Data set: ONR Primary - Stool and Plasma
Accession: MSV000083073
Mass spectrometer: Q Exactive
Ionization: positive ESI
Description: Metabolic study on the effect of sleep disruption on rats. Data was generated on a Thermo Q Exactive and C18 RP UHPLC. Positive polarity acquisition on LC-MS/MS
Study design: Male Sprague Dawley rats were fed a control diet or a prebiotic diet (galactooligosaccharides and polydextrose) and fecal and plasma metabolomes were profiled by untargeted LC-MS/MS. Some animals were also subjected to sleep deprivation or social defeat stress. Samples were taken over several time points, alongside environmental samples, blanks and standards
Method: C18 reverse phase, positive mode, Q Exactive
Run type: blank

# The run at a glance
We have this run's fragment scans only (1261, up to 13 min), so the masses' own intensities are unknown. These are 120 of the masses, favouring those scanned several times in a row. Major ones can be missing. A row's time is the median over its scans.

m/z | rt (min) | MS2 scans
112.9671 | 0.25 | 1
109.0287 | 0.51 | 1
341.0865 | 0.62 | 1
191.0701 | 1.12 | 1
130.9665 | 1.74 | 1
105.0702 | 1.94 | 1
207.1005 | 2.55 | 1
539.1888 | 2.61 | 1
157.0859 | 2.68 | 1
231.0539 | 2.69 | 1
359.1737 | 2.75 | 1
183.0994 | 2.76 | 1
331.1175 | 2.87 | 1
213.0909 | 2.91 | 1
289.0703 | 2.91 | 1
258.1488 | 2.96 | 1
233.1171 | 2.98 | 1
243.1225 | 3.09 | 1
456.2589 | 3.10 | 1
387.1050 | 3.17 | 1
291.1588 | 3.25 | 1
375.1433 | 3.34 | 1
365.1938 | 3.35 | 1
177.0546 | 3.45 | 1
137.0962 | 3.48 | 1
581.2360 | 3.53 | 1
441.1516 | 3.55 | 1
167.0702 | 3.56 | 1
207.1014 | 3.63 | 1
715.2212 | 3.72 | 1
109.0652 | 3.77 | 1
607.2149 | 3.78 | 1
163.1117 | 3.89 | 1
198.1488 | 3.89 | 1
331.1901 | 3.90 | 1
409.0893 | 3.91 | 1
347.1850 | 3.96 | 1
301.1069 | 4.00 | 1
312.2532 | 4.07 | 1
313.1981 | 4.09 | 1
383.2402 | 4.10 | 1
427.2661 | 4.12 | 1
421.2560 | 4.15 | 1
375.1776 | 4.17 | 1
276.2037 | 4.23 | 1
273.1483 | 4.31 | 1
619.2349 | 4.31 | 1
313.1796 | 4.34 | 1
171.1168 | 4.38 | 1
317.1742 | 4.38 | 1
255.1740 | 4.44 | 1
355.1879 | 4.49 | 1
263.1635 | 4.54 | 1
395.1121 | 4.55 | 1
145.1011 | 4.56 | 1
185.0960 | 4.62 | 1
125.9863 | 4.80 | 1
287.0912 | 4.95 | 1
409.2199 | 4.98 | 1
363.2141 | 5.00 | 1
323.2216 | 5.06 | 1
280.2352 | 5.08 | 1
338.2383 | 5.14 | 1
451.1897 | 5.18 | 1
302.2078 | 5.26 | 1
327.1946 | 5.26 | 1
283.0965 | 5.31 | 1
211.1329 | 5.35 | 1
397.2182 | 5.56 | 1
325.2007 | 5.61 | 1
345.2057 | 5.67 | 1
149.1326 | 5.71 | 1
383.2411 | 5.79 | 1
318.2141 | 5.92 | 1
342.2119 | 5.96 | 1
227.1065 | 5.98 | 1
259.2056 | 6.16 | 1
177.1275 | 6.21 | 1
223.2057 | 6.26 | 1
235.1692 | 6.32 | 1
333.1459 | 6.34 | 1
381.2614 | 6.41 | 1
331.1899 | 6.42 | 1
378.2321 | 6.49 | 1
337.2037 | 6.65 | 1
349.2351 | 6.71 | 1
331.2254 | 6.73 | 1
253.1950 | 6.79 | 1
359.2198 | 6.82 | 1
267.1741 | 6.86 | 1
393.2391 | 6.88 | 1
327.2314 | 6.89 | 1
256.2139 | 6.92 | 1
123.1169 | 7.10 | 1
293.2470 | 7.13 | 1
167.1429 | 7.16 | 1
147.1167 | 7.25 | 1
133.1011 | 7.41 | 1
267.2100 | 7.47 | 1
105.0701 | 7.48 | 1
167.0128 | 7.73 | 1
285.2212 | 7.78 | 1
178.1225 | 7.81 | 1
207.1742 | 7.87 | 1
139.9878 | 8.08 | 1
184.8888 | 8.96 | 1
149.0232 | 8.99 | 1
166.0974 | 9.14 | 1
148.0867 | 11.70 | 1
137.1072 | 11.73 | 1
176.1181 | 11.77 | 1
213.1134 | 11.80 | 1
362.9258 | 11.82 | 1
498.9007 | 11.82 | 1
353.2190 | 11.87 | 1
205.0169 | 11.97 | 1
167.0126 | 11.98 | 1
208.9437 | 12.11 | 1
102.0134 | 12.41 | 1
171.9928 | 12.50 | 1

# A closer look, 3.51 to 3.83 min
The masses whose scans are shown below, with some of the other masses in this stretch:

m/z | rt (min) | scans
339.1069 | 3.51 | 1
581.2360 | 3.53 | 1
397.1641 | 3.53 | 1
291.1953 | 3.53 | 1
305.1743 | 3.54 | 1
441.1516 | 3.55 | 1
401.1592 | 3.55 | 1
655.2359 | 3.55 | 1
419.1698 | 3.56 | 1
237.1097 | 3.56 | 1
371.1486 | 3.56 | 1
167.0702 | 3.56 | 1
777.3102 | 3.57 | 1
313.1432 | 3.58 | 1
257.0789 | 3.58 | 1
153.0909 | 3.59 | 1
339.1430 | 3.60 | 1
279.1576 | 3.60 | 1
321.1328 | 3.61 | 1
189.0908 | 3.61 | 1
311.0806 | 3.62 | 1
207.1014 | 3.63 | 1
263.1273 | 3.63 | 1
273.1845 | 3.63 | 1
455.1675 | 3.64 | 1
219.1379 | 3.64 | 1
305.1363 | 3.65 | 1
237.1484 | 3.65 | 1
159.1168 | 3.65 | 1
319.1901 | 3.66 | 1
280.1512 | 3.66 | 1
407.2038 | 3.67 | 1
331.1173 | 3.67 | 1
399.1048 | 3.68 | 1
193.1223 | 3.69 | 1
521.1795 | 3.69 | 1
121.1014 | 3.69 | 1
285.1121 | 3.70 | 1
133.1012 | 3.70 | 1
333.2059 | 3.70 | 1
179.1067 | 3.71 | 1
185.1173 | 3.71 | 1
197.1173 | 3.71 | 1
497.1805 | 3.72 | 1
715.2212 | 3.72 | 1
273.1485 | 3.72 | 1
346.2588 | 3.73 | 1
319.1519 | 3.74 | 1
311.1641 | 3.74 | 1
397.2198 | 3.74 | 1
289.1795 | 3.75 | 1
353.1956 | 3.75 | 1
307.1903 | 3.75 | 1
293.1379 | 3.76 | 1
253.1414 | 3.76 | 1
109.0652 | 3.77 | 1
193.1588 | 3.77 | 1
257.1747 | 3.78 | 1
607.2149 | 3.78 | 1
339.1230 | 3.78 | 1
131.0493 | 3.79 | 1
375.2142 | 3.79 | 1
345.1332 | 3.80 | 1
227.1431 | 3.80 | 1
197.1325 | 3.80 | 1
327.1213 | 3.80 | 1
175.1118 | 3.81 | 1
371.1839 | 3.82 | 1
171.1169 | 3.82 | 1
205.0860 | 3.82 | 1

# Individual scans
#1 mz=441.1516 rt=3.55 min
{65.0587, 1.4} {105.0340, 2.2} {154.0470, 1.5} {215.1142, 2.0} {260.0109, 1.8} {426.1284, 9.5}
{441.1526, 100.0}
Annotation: Tentative composition C22H26NaO8+. Confidence 0.83.
Fragment ions: 441.1526 C22H26NaO8+ precursor; 426.1284 C21H23NaO8+•; 105.0340 C7H5O+

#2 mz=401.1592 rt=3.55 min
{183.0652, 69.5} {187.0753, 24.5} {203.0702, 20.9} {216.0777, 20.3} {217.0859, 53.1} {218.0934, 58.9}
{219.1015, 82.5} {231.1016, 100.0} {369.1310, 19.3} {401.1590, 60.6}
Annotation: Composition C22H25O7+; not identified further. Confidence 1.00.
Possible structures for C22H26O8 [M+H-H2O]+ (probability): COc1cc2c(c(OC)c1O)C1c3c(cc(OC)c(O)c3OC)OCC(C2)C1CO, p=0.07; syringaresinol, COc1cc(C2OCC3C(c4cc(OC)c(O)c(OC)c4)OCC23)cc(OC)c1O, p=0.05; not listed, p=0.88
Fragment ions: 401.1590 C22H25O7+ precursor; 231.1016 C14H15O3+; 219.1015 C13H15O3+; 218.0934 C13H14O3+•; 217.0859 C13H13O3+; 216.0777 C13H12O3+•; 203.0702 C12H11O3+; 187.0753 C12H11O2+; 183.0652 C9H11O4+

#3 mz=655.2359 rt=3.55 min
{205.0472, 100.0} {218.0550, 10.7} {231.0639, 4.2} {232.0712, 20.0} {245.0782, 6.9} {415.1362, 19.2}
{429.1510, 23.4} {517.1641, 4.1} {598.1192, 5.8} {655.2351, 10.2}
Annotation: C32H40NaO13+; most likely C32H40O13 as [M+Na]+. No structure assigned. Confidence 0.96.
Possible structures for C32H40O13 [M+Na]+ (probability): COc1cc(C(O)C(CO)Oc2c(OC)cc(C(O)C(CO)Oc3c(OC)cc(C=CCO)cc3OC)cc2OC)ccc1O (in silico), p=0.08; COc1cc(C(O)C(CO)Oc2c(OC)cc(C=CCO)cc2OC)ccc1OC(CO)C(O)c1cc(OC)c(O)c(OC)c1 (in silico), p=0.03; not listed, p=0.89
Fragment ions: 655.2351 C32H40NaO13+ precursor; 415.1362 C20H24NaO8+; 245.0782 C12H14NaO4+; 232.0712 C11H13NaO4+•; 231.0639 C11H12NaO4+; 218.0550 C10H11NaO4+•; 205.0472 C9H10NaO4+

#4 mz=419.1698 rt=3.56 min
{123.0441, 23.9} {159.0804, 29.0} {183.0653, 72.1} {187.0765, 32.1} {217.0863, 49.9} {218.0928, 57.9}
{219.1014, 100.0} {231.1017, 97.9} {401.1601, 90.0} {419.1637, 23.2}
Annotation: C22H27O8+; most likely C22H26O8 as [M+H]+. No structure assigned. Confidence 0.82.
Possible structures for C22H26O8 [M+H]+ (probability): syringaresinol, COc1cc(C2OCC3C(c4cc(OC)c(O)c(OC)c4)OCC23)cc(OC)c1O, p=0.17; COc1cc2c(c(OC)c1O)C1c3c(cc(OC)c(O)c3OC)OCC(C2)C1CO, p=0.09; COc1cc2c(c(OC)c1O)OCC1Cc3cc(OC)c(O)c(OC)c3C2C1CO, p=0.07; not listed, p=0.67
Fragment ions: 401.1601 C22H25O7+; 231.1017 C14H15O3+; 219.1014 C13H15O3+; 217.0863 C13H13O3+; 187.0765 C12H11O2+; 183.0653 C9H11O4+; 159.0804 C11H11O+; 123.0441 C7H7O2+

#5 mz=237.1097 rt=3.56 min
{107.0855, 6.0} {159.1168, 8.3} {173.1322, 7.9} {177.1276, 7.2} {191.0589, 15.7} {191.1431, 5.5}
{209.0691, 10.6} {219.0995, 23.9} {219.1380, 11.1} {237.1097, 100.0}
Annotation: Tentative composition C11H18NaO4+. The call may need more than this one scan. Confidence 0.68.
Fragment ions: 237.1097 C11H18NaO4+ precursor; 219.0995 C11H16NaO3+; 107.0855 C8H11+

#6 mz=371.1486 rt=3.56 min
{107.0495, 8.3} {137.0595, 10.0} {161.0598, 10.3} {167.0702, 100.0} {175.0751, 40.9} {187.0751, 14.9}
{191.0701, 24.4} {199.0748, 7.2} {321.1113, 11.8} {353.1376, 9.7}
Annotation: Tentative composition C21H23O6+. Confidence 0.81.
Possible structures for C21H24O7 [M+H-H2O]+ (probability): Simulanol, COc1cc(C2Oc3c(OC)cc(C=CCO)cc3C2CO)cc(OC)c1O, p=0.11; not listed, p=0.89
Fragment ions: 191.0701 C11H11O3+; 187.0751 C12H11O2+; 175.0751 C11H11O2+; 167.0702 C9H11O3+; 161.0598 C10H9O2+; 137.0595 C8H9O2+; 107.0495 C7H7O+

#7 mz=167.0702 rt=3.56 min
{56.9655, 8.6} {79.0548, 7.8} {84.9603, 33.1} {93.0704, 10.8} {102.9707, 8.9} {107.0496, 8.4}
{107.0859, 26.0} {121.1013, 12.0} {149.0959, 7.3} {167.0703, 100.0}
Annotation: Composition C9H11O3+; not identified further. Confidence 0.99.
Possible structures (probability): COc1cc(CO)cc(OC)c1O as [M+H-H2O]+, p=0.06; 2,4-Dimethoxybenzaldehyde, COc1ccc(C=O)c(OC)c1 as [M+H]+, p=0.04; not listed, p=0.90
Fragment ions: 167.0703 C9H11O3+ precursor; 107.0496 C7H7O+; 93.0704 C7H9+; 79.0548 C6H7+

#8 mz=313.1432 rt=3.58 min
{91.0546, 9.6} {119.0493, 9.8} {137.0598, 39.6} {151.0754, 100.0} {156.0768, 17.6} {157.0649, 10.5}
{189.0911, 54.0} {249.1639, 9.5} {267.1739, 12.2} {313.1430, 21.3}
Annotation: Composition C19H21O4+; not identified further. Confidence 1.00.
Fragment ions: 313.1430 C19H21O4+ precursor; 189.0911 C12H13O2+; 157.0649 C11H9O+; 151.0754 C9H11O2+; 137.0598 C8H9O2+; 119.0493 C8H7O+; 91.0546 C7H7+

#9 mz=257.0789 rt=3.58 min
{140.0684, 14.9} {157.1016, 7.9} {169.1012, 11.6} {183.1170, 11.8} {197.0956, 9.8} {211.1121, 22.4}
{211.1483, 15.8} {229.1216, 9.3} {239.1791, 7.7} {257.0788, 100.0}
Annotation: By mass alone: 157.1016 C12H13+.

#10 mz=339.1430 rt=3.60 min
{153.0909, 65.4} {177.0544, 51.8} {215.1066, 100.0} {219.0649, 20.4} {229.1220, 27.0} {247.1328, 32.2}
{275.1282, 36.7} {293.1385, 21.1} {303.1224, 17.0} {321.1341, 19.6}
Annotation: C17H23O7+; most likely C17H22O7 as [M+H]+. No structure assigned. Confidence 0.84.
Fragment ions: 321.1341 C17H21O6+; 293.1385 C16H21O5+; 275.1282 C16H19O4+; 247.1328 C15H19O3+; 229.1220 C15H17O2+; 219.0649 C12H11O4+; 215.1066 C14H15O2+; 177.0544 C10H9O3+; 153.0909 C9H13O2+

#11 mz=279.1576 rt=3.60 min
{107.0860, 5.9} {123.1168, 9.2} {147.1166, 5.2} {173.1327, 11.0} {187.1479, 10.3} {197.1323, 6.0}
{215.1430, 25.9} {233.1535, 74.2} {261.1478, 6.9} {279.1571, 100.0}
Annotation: Precursor loses CH2O2 to 233.1535, CH2O2 + H2O to 215.1430. By mass alone: 173.1327 C13H17+, 123.1168 C9H15+, 107.0860 C8H11+. Candidate ion formulas, none certain: C10H24N4O3P+, score 0.37.

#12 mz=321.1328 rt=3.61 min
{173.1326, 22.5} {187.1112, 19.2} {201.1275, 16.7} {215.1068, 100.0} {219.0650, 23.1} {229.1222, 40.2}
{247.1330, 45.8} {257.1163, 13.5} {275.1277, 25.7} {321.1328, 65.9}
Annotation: Comes out with scan 10, and together they fit one molecule, C17H22O7, as [M+H]+ there and [M+H-H2O]+ here. So this ion is probably C17H21O6+.
Fragment ions: 321.1328 C17H21O6+ precursor; 275.1277 C16H19O4+; 247.1330 C15H19O3+; 229.1222 C15H17O2+; 219.0650 C12H11O4+; 215.1068 C14H15O2+; 201.1275 C14H17O+; 173.1326 C13H17+

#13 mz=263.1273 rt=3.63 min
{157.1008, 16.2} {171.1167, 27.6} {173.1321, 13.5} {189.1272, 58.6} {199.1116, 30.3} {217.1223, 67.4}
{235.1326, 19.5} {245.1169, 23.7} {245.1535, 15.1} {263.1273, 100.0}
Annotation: Composition C15H19O4+; not identified further. Confidence 1.00. Class: Prenol lipids.
Fragment ions: 263.1273 C15H19O4+ precursor; 245.1169 C15H17O3+; 235.1326 C14H19O3+; 217.1223 C14H17O2+; 199.1116 C14H15O+; 189.1272 C13H17O+; 173.1321 C13H17+; 171.1167 C13H15+; 157.1008 C12H13+

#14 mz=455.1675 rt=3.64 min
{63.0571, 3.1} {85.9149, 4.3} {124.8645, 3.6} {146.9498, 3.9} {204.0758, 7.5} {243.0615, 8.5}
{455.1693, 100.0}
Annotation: C23H28NaO8+; most likely C23H28O8 as [M+Na]+. No structure assigned.

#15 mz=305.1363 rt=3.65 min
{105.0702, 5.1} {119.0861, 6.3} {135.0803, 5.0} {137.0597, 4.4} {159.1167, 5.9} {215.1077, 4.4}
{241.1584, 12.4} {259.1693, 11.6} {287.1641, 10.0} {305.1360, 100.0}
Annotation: Tentative composition C15H22NaO5+. Confidence 0.66.
Fragment ions: 305.1360 C15H22NaO5+ precursor; 215.1077 C14H15O2+; 159.1167 C12H15+; 137.0597 C8H9O2+; 135.0803 C9H11O+; 119.0861 C9H11+; 105.0702 C8H9+

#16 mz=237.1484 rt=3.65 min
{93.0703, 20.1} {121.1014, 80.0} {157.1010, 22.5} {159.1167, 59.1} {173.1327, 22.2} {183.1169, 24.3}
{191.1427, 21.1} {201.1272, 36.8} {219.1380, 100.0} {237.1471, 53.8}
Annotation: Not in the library, but it fragments like Haageanolide (C=C1C(=O)OC2C=C(C)CCC=C(C)C(O)CC12) offset by -12.0000 = -C. Formula C14H20O3, [M+H]+. The formula is firmer than the structure.
Fragment ions: 237.1471 C14H21O3+ precursor; 219.1380 C14H19O2+; 201.1272 C14H17O+; 191.1427 C13H19O+; 183.1169 C14H15+; 173.1327 C13H17+; 159.1167 C12H15+; 157.1010 C12H13+; 121.1014 C9H13+; 93.0703 C7H9+

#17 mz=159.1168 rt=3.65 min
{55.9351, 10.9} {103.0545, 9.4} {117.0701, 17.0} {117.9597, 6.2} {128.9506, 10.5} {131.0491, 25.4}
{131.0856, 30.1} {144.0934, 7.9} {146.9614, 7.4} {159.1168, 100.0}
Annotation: Composition C12H15+; not identified further.

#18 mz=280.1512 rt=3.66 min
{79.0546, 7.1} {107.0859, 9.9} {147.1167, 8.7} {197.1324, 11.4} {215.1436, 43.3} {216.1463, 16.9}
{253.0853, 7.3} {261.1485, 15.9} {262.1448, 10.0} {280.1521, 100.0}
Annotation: Tentative composition C13H23NNaO4+. This ion alone may not settle the call.

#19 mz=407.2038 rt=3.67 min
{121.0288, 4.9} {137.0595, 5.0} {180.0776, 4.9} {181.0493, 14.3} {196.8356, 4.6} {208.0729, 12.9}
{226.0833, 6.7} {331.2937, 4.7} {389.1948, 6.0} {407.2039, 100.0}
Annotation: Tentative composition C20H32NaO7+. A better scan would help confirm this. Confidence 0.72.
Fragment ions: 407.2039 C20H32NaO7+ precursor; 389.1948 C20H30NaO6+; 226.0833 C11H14O5+•; 208.0729 C11H12O4+•; 181.0493 C9H9O4+; 180.0776 C10H12O3+•; 137.0595 C8H9O2+; 121.0288 C7H5O2+

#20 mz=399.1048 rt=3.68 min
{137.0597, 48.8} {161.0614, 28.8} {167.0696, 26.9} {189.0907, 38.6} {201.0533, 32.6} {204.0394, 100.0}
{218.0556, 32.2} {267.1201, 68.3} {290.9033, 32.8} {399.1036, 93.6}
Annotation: Tentative composition C19H20NaO8+. Confidence 0.77.
Fragment ions: 399.1036 C19H20NaO8+ precursor; 218.0556 C10H11NaO4+•; 204.0394 C9H9NaO4+•; 201.0533 C10H10NaO3+; 189.0907 C12H13O2+; 137.0597 C8H9O2+

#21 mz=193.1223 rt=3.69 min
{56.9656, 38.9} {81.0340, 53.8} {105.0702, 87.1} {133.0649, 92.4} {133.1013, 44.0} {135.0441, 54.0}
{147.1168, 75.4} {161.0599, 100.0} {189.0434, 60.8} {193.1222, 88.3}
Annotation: Composition C12H17O2+; not identified further. Confidence 0.99.
Fragment ions: 193.1222 C12H17O2+ precursor; 147.1168 C11H15+; 135.0441 C8H7O2+; 133.1013 C10H13+; 133.0649 C9H9O+; 105.0702 C8H9+; 81.0340 C5H5O+

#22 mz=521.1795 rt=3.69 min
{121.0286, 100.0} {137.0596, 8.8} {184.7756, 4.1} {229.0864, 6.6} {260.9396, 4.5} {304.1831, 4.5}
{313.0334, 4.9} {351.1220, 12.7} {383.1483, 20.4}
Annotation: Candidate ion formulas, none certain: C21H33N2O11S+, score 0.11.

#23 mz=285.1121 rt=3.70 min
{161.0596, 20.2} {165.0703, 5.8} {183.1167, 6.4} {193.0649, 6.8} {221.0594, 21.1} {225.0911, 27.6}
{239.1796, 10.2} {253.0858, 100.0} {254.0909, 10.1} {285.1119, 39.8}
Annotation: Tentative composition C17H17O4+. A better scan would help confirm this. Confidence 0.90.
Fragment ions: 285.1119 C17H17O4+ precursor; 253.0858 C16H13O3+; 225.0911 C15H13O2+; 221.0594 C15H9O2+; 193.0649 C14H9O+; 183.1167 C14H15+; 165.0703 C13H9+; 161.0596 C10H9O2+

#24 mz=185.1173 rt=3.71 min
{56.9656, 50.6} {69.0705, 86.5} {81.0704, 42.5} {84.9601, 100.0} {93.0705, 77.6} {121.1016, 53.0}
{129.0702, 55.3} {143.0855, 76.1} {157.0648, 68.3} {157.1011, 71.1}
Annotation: Composition C10H17O3+; not identified further. A better scan would help confirm this.

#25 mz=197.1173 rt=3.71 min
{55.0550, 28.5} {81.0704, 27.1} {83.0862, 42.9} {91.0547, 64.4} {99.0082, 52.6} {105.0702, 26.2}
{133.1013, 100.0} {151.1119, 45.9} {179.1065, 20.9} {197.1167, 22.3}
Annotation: Composition C11H17O3+; not identified further. Confidence 1.00.
Possible structures for C11H16O3 [M+H]+ (probability): Loliolide, CC1(C)CC(O)CC2(C)OC(=O)C=C12, p=0.25; 1-oxacyclododec-9-ene-2,12-dione, O=C1CC=CCCCCCCC(=O)O1, p=0.04; not listed, p=0.71
Fragment ions: 197.1167 C11H17O3+ precursor; 179.1065 C11H15O2+; 151.1119 C10H15O+; 133.1013 C10H13+; 105.0702 C8H9+; 99.0082 C4H3O3+; 91.0547 C7H7+; 83.0862 C6H11+; 81.0704 C6H9+; 55.0550 C4H7+

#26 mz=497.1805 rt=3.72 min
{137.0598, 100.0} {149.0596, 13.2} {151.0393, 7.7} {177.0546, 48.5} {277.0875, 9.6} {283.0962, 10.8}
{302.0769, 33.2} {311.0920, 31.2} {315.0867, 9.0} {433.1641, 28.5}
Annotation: C27H29O9+; most likely C27H28O9 as [M+H]+. No structure assigned. Confidence 0.88.
Fragment ions: 315.0867 C17H15O6+; 311.0920 C18H15O5+; 283.0962 C17H15O4+; 277.0875 C18H13O3+; 177.0546 C10H9O3+; 151.0393 C8H7O3+; 149.0596 C9H9O2+; 137.0598 C8H9O2+

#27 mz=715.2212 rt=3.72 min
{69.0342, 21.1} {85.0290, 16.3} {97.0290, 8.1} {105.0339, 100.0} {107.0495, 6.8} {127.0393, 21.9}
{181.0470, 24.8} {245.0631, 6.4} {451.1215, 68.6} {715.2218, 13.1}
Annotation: Candidate ion formulas, none certain: C33H40NaO16+, score 0.72. Top candidate: [M+Na]+ of C33H40O16. Under C33H40NaO16+: assigned ions: 451.1215 C19H24NaO11+, 245.0631 C8H14NaO7+, 181.0470 C7H10NaO4+, 127.0393 C6H7O3+, 107.0495 C7H7O+, 105.0339 C7H5O+, 97.0290 C5H5O2+, 85.0290 C4H5O2+, 69.0342 C4H5O+.

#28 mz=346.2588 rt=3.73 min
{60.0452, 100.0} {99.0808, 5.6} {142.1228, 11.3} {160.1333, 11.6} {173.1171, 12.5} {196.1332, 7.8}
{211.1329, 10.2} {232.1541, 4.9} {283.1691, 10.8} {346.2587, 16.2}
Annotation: By mass alone: 160.1333 C8H18NO2+, 142.1228 C8H16NO+, 99.0808 C6H11O+.

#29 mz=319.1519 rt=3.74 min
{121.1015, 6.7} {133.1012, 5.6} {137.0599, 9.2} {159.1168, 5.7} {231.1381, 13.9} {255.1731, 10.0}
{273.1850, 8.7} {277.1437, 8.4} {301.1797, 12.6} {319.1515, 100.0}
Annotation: Tentative composition C16H24NaO5+. Confidence 0.53.
Fragment ions: 319.1515 C16H24NaO5+ precursor; 277.1437 C16H21O4+; 231.1381 C15H19O2+; 159.1168 C12H15+; 137.0599 C8H9O2+; 133.1012 C10H13+; 121.1015 C9H13+

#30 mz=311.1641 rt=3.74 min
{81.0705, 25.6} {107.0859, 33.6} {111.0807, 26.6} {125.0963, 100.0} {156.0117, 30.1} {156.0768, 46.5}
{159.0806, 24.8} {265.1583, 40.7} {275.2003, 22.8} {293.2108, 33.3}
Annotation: Composition C20H23O3+; not identified further. Confidence 0.94.
Fragment ions: 159.0806 C11H11O+; 125.0963 C8H13O+; 111.0807 C7H11O+; 107.0859 C8H11+; 81.0705 C6H9+

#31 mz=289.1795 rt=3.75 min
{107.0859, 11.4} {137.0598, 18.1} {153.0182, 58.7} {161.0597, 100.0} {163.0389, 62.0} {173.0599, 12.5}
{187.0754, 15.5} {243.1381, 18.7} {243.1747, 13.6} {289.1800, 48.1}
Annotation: C18H25O3+; most likely C18H24O3 as [M+H]+. No structure assigned. Confidence 0.81.
Possible structures for C18H24O3 [M+H]+ (probability): CCCCCCCC=CC(=O)C=Cc1ccc(O)c(O)c1 (in silico), p=0.13; not listed, p=0.87
Fragment ions: 289.1800 C18H25O3+ precursor; 243.1747 C17H23O+; 243.1381 C16H19O2+; 187.0754 C12H11O2+; 173.0599 C11H9O2+; 163.0389 C9H7O3+; 161.0597 C10H9O2+; 137.0598 C8H9O2+; 107.0859 C8H11+

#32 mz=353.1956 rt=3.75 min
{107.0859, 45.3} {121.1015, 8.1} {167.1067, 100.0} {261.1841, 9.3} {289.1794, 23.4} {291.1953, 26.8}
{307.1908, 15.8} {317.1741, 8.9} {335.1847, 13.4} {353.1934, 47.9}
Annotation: C19H29O6+; most likely C19H28O6 as [M+H]+. No structure assigned. Confidence 0.84.
Fragment ions: 353.1934 C19H29O6+ precursor; 307.1908 C18H27O4+; 291.1953 C18H27O3+; 167.1067 C10H15O2+; 121.1015 C9H13+; 107.0859 C8H11+

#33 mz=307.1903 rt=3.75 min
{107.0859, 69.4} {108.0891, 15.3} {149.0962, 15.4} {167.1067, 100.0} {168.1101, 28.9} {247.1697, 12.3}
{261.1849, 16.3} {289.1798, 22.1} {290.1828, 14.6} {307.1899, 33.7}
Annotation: Tentative composition C18H27O4+. Confidence 0.80.
Fragment ions: 307.1899 C18H27O4+ precursor; 289.1798 C18H25O3+; 261.1849 C17H25O2+; 247.1697 C16H23O2+; 167.1067 C10H15O2+; 149.0962 C10H13O+; 107.0859 C8H11+

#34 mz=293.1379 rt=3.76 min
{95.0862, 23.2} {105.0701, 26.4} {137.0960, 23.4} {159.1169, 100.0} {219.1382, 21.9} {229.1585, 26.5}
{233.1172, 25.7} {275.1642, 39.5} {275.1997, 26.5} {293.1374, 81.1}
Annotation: Composition C16H21O5+; not identified further. A better scan would help confirm this. Confidence 0.91.
Fragment ions: 293.1374 C16H21O5+ precursor; 233.1172 C14H17O3+; 219.1382 C14H19O2+; 159.1169 C12H15+; 137.0960 C9H13O+; 105.0701 C8H9+; 95.0862 C7H11+

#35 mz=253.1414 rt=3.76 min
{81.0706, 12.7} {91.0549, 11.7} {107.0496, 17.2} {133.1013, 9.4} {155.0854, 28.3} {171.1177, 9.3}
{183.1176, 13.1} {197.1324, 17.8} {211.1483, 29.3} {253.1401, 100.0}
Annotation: By mass alone: 81.0706 C6H9+.

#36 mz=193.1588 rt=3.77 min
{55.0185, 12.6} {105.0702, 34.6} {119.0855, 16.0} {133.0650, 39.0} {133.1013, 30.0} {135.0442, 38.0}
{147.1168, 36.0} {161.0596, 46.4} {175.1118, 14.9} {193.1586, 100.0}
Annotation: Composition C13H21O+; not identified further. Possibly formed in the source. Confidence 1.00.
Fragment ions: 193.1586 C13H21O+ precursor; 147.1168 C11H15+; 133.1013 C10H13+; 119.0855 C9H11+; 105.0702 C8H9+; 55.0185 C3H3O+

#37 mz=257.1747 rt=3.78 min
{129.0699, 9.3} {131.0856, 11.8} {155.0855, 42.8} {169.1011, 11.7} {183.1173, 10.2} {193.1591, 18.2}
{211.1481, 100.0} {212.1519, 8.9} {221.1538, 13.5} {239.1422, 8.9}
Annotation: Tentative composition C14H25O4+.

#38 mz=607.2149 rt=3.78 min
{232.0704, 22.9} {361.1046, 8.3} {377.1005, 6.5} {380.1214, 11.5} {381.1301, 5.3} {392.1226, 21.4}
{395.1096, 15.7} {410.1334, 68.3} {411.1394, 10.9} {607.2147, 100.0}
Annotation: C31H36NaO11+; most likely C31H36O11 as [M+Na]+. No structure assigned. Confidence 0.96. Class: 2-arylbenzofuran flavonoids.
Possible structures for C31H36O11 [M+Na]+ (probability): buddlenol B, COc1cc(C(O)C(CO)Oc2c(OC)cc(C3Oc4c(OC)cc(C=CCO)cc4C3CO)cc2OC)ccc1O, p=0.47; not listed, p=0.53
Fragment ions: 607.2147 C31H36NaO11+ precursor; 410.1334 C21H23NaO7+•; 377.1005 C20H18NaO6+; 361.1046 C20H18NaO5+; 232.0704 C11H13NaO4+•

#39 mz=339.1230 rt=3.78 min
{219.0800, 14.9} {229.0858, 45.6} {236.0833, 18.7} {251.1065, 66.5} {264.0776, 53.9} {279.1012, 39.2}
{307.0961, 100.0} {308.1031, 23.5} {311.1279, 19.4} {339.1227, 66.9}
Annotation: Composition C20H19O5+; not identified further.

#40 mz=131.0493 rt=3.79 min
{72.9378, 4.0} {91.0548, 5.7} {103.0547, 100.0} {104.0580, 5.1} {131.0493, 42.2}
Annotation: Composition C9H7O+; not identified further. Confidence 0.99.
Fragment ions: 131.0493 C9H7O+ precursor; 103.0547 C8H7+

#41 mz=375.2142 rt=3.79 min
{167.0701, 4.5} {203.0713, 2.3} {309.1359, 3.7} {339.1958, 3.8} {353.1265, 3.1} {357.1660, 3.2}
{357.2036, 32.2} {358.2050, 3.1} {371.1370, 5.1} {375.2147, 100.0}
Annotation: C20H32NaO5+; most likely C20H32O5 as [M+Na]+. No structure assigned. A better scan would help confirm this. Confidence 0.89.
Possible structures for C20H32O5 [M+Na]+ (probability): PGI2, CCCCCC(O)C=CC1C(O)CC2OC(=CCCCC(=O)O)CC21, p=0.44; Prostaglandin E2, CCCCCC(O)C=CC1C(O)CC(=O)C1CC=CCCCC(=O)O, p=0.10; PGD2 (LMFA03010004), CCCCCC(O)C=CC1C(=O)CC(O)C1CC=CCCCC(=O)O, p=0.04; not listed, p=0.42
Fragment ions: 375.2147 C20H32NaO5+ precursor; 357.2036 C20H30NaO4+; 203.0713 C12H11O3+; 167.0701 C9H11O3+

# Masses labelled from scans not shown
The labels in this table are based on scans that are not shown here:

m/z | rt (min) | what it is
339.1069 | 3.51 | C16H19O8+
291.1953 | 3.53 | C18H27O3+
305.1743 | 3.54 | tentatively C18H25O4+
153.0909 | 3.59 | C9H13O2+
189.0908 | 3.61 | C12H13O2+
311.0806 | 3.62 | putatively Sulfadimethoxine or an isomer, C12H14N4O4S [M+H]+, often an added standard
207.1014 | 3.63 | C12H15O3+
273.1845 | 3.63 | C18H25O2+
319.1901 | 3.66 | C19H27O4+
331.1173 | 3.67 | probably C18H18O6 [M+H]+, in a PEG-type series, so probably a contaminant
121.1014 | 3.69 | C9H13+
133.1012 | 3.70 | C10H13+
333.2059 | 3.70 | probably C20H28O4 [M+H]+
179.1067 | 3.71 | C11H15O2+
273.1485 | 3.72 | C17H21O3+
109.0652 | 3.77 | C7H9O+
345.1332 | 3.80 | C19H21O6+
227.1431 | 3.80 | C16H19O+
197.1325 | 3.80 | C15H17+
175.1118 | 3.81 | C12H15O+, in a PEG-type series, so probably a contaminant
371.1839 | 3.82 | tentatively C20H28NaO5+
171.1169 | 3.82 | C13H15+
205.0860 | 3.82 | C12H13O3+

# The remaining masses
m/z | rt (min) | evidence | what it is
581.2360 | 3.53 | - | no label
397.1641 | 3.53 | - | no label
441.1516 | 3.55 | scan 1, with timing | probably [M+Na]+ of the molecule that gives 419.1698 (C22H26O8), in a PEG-type series, so probably a contaminant
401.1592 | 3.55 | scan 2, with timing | probably [M+H-H2O]+ of the molecule that gives 419.1698 (C22H26O8), in a PEG-type series, so probably a contaminant
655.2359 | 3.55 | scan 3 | probably C32H40O13 [M+Na]+
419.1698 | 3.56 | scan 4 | probably C22H26O8 [M+H]+, in a PEG-type series, so probably a contaminant
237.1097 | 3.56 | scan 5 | tentatively C11H18NaO4+
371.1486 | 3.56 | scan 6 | tentatively C21H23O6+
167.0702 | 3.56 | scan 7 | C9H11O3+
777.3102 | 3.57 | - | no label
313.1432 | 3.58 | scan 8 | C19H21O4+
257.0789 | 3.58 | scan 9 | no label
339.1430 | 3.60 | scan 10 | probably C17H22O7 [M+H]+
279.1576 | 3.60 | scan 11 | no label
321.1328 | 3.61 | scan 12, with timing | probably [M+H-H2O]+ of the molecule that gives 339.1430 (C17H22O7)
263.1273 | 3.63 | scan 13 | C15H19O4+
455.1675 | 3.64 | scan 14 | probably C23H28O8 [M+Na]+
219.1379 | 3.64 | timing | probably [M+H-H2O]+ of the molecule that gives 237.1484 (C14H20O3)
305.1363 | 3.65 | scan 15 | tentatively C15H22NaO5+
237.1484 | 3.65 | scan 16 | probably C14H20O3 [M+H]+
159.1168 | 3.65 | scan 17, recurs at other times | probably C12H15+ (perhaps background, or a peak's tail)
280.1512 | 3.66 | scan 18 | tentatively C13H23NNaO4+
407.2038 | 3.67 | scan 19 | tentatively C20H32NaO7+
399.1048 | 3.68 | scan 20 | tentatively C19H20NaO8+
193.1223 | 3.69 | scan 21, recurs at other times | C12H17O2+ (perhaps background, or a peak's tail)
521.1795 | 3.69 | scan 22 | no label
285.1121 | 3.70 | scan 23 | tentatively C17H17O4+
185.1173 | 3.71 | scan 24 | probably C10H17O3+
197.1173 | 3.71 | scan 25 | C11H17O3+
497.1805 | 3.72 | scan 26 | probably C27H28O9 [M+H]+
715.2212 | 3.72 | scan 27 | no label
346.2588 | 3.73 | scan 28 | no label
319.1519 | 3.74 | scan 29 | tentatively C16H24NaO5+
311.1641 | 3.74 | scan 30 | C20H23O3+
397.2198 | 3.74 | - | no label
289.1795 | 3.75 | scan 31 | probably C18H24O3 [M+H]+
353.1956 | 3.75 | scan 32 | probably C19H28O6 [M+H]+
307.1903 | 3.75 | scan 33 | tentatively C18H27O4+, in a PEG-type series, so probably a contaminant
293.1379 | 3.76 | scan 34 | probably C16H21O5+
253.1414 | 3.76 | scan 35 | no label
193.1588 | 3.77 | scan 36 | C13H21O+
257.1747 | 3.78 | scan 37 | tentatively C14H25O4+
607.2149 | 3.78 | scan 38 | probably C31H36O11 [M+Na]+
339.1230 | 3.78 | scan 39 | probably C20H19O5+
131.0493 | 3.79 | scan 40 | C9H7O+
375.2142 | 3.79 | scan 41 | probably C20H32O5 [M+Na]+
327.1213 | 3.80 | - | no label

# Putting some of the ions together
- At 3.56 min, 3 masses probably come from one molecule, C22H26O8, in a PEG-type series, so probably a contaminant: 419.1698 [M+H]+, 441.1516 [M+Na]+ and 401.1592 [M+H-H2O]+.
- At 3.60 min, 2 masses probably come from one molecule, C17H22O7: 339.1430 [M+H]+ and 321.1328 [M+H-H2O]+.
- At 3.65 min, 2 masses probably come from one molecule, C14H20O3: 237.1484 [M+H]+ and 219.1379 [M+H-H2O]+.